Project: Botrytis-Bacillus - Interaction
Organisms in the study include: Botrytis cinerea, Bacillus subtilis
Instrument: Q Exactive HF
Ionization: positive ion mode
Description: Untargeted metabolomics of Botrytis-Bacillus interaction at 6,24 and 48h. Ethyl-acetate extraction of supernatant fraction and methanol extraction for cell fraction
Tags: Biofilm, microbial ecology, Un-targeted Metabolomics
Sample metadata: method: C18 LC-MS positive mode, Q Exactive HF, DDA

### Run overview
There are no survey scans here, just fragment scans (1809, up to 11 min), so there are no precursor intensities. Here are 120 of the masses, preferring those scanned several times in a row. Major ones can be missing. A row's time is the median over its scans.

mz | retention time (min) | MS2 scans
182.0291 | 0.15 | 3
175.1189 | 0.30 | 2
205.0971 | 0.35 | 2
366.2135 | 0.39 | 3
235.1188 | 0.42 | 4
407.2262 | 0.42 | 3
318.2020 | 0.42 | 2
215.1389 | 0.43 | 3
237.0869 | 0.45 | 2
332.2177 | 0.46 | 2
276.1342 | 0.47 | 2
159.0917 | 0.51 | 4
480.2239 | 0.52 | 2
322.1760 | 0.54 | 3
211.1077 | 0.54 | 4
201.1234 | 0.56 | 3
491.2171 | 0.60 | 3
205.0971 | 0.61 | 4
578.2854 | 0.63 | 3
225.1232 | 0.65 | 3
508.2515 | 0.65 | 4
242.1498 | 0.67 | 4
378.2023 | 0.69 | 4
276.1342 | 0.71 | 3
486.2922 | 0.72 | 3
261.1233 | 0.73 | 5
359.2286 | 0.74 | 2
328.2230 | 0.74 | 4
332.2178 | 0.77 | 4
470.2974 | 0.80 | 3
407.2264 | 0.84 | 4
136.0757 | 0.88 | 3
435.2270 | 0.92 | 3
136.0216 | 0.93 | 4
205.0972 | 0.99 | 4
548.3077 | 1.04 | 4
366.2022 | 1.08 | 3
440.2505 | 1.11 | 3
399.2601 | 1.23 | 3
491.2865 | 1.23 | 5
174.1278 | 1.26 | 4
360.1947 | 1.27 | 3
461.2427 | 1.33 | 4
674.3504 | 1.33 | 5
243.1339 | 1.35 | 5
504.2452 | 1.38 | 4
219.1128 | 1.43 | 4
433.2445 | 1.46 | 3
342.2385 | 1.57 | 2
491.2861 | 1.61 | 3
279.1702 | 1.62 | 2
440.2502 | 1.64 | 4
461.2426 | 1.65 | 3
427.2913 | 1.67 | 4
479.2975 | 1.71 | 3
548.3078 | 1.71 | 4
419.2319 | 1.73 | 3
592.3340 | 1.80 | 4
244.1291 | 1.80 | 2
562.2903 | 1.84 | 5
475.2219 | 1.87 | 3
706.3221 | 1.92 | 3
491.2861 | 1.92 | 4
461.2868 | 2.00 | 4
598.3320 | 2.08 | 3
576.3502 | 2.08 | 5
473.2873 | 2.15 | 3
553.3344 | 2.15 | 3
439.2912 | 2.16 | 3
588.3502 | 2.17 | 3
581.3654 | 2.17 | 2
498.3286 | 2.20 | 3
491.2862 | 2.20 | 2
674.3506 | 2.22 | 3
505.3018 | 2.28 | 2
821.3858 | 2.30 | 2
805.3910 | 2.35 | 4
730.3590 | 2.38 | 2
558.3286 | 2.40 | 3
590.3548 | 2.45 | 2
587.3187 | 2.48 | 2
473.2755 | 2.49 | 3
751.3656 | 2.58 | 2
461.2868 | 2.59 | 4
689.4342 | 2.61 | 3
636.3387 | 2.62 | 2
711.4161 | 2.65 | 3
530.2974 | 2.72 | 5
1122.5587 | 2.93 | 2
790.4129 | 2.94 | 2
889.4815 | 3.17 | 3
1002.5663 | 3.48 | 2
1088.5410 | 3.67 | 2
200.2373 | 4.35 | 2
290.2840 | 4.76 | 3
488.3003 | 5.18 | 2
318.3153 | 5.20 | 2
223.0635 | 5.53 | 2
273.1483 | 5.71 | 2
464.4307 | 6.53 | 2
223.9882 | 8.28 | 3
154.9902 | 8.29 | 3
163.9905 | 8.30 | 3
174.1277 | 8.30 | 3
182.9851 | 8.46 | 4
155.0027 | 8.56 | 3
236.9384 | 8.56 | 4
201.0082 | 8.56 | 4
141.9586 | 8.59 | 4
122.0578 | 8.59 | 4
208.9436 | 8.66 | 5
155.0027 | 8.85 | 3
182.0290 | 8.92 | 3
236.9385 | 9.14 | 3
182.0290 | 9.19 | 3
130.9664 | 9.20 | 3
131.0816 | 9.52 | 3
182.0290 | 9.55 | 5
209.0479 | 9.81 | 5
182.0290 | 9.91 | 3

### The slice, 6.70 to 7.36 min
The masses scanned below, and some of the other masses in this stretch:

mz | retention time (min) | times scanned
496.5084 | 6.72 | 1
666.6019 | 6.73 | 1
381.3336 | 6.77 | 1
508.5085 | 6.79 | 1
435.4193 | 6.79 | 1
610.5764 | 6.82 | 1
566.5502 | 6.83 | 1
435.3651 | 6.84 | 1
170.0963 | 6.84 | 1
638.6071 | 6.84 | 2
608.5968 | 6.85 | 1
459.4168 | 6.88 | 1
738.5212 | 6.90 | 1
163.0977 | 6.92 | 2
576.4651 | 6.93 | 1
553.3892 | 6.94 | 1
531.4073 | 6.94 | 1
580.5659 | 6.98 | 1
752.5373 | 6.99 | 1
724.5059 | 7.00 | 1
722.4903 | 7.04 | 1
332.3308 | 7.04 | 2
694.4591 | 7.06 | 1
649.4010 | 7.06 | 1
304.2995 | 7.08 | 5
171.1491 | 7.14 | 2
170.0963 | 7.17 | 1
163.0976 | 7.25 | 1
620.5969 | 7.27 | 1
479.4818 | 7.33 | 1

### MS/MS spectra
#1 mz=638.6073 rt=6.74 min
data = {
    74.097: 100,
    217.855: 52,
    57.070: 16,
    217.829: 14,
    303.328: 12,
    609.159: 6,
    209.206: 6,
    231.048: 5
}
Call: Ion formula C40H80NO4+; adduct and structure open. Confidence 0.94.
Peak assignments: m/z 57.070 C4H9+

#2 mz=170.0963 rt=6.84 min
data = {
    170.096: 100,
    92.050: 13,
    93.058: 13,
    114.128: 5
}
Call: Ion formula C12H12N+; adduct and structure open. Confidence 1.00.
Peak assignments: m/z 92.050 C6H6N+; m/z 93.058 C6H7N+•; m/z 170.096 C12H12N+ (precursor)

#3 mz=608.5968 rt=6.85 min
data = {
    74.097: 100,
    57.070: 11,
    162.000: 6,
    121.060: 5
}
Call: Ion formula probably C39H78NO3+. Confidence 0.64.
Peak assignments: m/z 57.070 C4H9+; m/z 74.097 C4H12N+

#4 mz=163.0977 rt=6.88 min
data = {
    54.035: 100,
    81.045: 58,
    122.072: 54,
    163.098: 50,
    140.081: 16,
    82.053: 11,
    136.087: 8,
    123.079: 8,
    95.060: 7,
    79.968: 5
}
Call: Ion formula C8H11N4+; adduct and structure open. Confidence 1.00.
Peak assignments: m/z 54.035 C3H4N+; m/z 81.045 C4H5N2+; m/z 95.060 C5H7N2+; m/z 122.072 C6H8N3+; m/z 136.087 C7H10N3+; m/z 163.098 C8H11N4+ (precursor)

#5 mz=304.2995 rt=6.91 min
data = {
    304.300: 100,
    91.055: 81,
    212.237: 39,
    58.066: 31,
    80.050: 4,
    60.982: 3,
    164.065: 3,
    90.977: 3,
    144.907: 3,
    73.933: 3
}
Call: [M]+ of C21H38N: Benzododecinium, CCCCCCCCCCCC[N+](C)(C)Cc1ccccc1, or an isomer much like it. Confidence 0.96.
Peak assignments: m/z 58.066 C3H8N+; m/z 80.050 C5H6N+; m/z 91.055 C7H7+; m/z 212.237 C14H30N+; m/z 304.300 C21H38N+ (precursor)

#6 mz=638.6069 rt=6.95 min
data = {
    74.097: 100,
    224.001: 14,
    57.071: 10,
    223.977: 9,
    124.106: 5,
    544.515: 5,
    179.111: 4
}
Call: Ion formula probably C40H80NO4+. Confidence 0.72.
Peak assignments: m/z 57.071 C4H9+

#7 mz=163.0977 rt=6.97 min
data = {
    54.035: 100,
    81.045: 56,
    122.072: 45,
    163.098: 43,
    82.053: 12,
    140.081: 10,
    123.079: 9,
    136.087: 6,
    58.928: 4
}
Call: Ion formula C8H11N4+; adduct and structure open. Confidence 1.00.
Peak assignments: m/z 54.035 C3H4N+; m/z 81.045 C4H5N2+; m/z 122.072 C6H8N3+; m/z 136.087 C7H10N3+; m/z 163.098 C8H11N4+ (precursor)

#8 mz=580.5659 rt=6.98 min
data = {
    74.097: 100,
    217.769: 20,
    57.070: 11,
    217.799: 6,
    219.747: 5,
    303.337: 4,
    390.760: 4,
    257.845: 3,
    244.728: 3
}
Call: Ion formula C37H74NO3+; adduct and structure open. Confidence 0.92.
Peak assignments: m/z 57.070 C4H9+; m/z 74.097 C4H12N+

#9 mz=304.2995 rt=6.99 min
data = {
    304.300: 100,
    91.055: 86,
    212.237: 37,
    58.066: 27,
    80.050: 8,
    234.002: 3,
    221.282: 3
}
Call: [M]+ of C21H38N: Benzododecinium, CCCCCCCCCCCC[N+](C)(C)Cc1ccccc1, or an isomer much like it. Confidence 0.97.
Peak assignments: m/z 58.066 C3H8N+; m/z 80.050 C5H6N+; m/z 91.055 C7H7+; m/z 212.237 C14H30N+; m/z 304.300 C21H38N+ (precursor)

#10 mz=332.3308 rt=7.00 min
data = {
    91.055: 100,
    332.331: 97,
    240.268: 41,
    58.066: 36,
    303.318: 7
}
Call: [M]+ of C23H42N: Benzyl-dimethyl-tetradecylammonium, CCCCCCCCCCCCCC[N+](C)(C)Cc1ccccc1, or an isomer much like it. Confidence 0.96. Class: Benzene and substituted derivatives.
Peak assignments: m/z 58.066 C3H8N+; m/z 91.055 C7H7+; m/z 240.268 C16H34N+; m/z 332.331 C23H42N+ (precursor)

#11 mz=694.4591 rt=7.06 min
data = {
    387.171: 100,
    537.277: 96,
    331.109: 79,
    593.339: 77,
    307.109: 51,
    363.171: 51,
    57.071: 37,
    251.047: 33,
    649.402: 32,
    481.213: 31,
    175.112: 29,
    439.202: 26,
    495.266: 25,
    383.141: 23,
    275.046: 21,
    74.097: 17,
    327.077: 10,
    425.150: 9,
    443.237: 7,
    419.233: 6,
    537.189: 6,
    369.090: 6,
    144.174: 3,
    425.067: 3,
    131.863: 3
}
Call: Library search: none. Formula: undetermined. Losses from the precursor: C2H7N to 649.402. By mass alone: 74.097 C4H12N+.

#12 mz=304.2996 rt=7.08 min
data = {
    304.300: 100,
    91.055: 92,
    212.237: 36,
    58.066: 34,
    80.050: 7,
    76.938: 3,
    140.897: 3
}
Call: [M]+ of C21H38N: Benzododecinium, CCCCCCCCCCCC[N+](C)(C)Cc1ccccc1, or an isomer much like it. Confidence 0.97. Class: Benzene and substituted derivatives.
Peak assignments: m/z 58.066 C3H8N+; m/z 80.050 C5H6N+; m/z 91.055 C7H7+; m/z 212.237 C14H30N+; m/z 304.300 C21H38N+ (precursor)

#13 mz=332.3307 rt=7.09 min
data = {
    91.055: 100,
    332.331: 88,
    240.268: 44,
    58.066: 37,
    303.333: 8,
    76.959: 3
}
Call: [M]+ of C23H42N: Benzyl-dimethyl-tetradecylammonium, CCCCCCCCCCCCCC[N+](C)(C)Cc1ccccc1, or an isomer much like it. Confidence 0.96. Class: Benzene and substituted derivatives.
Peak assignments: m/z 58.066 C3H8N+; m/z 91.055 C7H7+; m/z 240.268 C16H34N+; m/z 332.331 C23H42N+ (precursor)

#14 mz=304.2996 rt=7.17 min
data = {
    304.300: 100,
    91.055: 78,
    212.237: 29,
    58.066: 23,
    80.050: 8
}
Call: [M]+ of C21H38N: Benzododecinium, CCCCCCCCCCCC[N+](C)(C)Cc1ccccc1, or an isomer much like it. Confidence 0.97.
Peak assignments: m/z 58.066 C3H8N+; m/z 80.050 C5H6N+; m/z 91.055 C7H7+; m/z 212.237 C14H30N+; m/z 304.300 C21H38N+ (precursor)

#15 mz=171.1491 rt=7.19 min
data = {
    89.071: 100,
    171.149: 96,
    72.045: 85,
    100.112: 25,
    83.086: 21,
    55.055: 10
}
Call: Ion C9H19N2O+, likely [M+H]+ of C9H18N2O; structure open. Confidence 0.95.
Peak assignments: m/z 55.055 C4H7+; m/z 72.045 C3H6NO+; m/z 83.086 C6H11+; m/z 89.071 C3H9N2O+; m/z 100.112 C6H14N+; m/z 171.149 C9H19N2O+ (precursor)
Possible structures for C9H18N2O [M+H]+ (probability): 3-Cyclohexyl-1,1-dimethylurea, CN(C)C(=O)NC1CCCCC1 (0.24); 3-(cyclohexylamino)propanamide, NC(=O)CCNC1CCCCC1 (0.05); 1-Cyclohexyl-3-ethylurea, CCNC(=O)NC1CCCCC1 (0.04); not listed (0.67)

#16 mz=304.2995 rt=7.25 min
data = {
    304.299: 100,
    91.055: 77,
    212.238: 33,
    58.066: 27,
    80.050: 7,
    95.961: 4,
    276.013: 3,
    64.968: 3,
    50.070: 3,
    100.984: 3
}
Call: [M]+ of C21H38N: Benzododecinium, CCCCCCCCCCCC[N+](C)(C)Cc1ccccc1, or an isomer much like it. Confidence 0.96. Class: Benzene and substituted derivatives.
Peak assignments: m/z 58.066 C3H8N+; m/z 80.050 C5H6N+; m/z 91.055 C7H7+; m/z 212.238 C14H30N+; m/z 304.299 C21H38N+ (precursor)

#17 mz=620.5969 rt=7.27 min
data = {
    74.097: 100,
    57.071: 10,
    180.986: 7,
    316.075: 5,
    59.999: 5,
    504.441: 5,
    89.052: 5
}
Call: Ion formula probably C40H78NO3+. A better scan would help confirm this. Confidence 0.70.
Peak assignments: m/z 57.071 C4H9+

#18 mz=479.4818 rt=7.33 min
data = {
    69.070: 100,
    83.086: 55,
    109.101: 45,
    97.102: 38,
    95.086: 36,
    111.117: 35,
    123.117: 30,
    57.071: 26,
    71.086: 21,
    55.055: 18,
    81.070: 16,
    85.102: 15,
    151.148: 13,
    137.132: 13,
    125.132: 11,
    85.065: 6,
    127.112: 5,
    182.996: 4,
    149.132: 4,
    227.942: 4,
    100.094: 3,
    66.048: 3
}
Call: A weak lead: FA 32:1, C32H62O2, [M+H]+. Confidence 0.65.
Peak assignments: m/z 55.055 C4H7+; m/z 57.071 C4H9+; m/z 69.070 C5H9+; m/z 71.086 C5H11+; m/z 81.070 C6H9+; m/z 83.086 C6H11+; m/z 85.065 C5H9O+; m/z 85.102 C6H13+; m/z 95.086 C7H11+; m/z 97.102 C7H13+; m/z 109.101 C8H13+; m/z 111.117 C8H15+; m/z 123.117 C9H15+; m/z 125.132 C9H17+; m/z 127.112 C8H15O+; m/z 137.132 C10H17+; m/z 149.132 C11H17+; m/z 151.148 C11H19+

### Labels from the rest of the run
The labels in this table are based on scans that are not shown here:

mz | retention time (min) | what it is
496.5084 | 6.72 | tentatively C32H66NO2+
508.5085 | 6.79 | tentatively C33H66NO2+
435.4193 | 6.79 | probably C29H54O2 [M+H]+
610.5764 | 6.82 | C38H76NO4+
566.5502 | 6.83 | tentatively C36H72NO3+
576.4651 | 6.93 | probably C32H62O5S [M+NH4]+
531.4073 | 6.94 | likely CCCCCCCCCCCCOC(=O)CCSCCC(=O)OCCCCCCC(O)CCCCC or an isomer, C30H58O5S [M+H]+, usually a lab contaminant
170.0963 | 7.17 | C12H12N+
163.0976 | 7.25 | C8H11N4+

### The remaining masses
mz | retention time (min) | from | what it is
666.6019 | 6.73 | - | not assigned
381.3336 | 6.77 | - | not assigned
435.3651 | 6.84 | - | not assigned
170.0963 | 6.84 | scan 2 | C12H12N+
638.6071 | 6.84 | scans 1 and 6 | C40H80NO4+
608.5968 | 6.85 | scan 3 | tentatively C39H78NO3+
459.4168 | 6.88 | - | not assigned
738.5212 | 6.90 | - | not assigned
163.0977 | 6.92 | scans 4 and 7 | C8H11N4+
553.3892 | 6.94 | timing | probably [M+Na]+ of the molecule that gives 531.4073 (likely CCCCCCCCCCCCOC(=O)CCSCCC(=O)OCCCCCCC(O)CCCCC or an isomer), usually a lab contaminant
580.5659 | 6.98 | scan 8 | C37H74NO3+
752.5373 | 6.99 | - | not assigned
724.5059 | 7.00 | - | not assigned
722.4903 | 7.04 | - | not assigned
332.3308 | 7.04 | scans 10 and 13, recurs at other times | Benzyl-dimethyl-tetradecylammonium or an isomer, C23H42N [M]+, usually a lab contaminant (perhaps background, or a peak's tail)
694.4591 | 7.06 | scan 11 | not assigned
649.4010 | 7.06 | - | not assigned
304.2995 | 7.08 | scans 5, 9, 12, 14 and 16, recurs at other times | Benzododecinium or an isomer, C21H38N [M]+, usually a lab contaminant (perhaps background, or a peak's tail)
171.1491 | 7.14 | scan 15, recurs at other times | probably C9H18N2O [M+H]+ (perhaps background, or a peak's tail)
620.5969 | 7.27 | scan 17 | tentatively C40H78NO3+
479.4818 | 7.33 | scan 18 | tentatively FA 32:1, C32H62O2 [M+H]+

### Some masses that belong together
- At 6.94 min, 2 masses probably come from one molecule, likely CCCCCCCCCCCCOC(=O)CCSCCC(=O)OCCCCCCC(O)CCCCC or an isomer (C30H58O5S), usually a lab contaminant: 531.4073 [M+H]+ and 553.3892 [M+Na]+.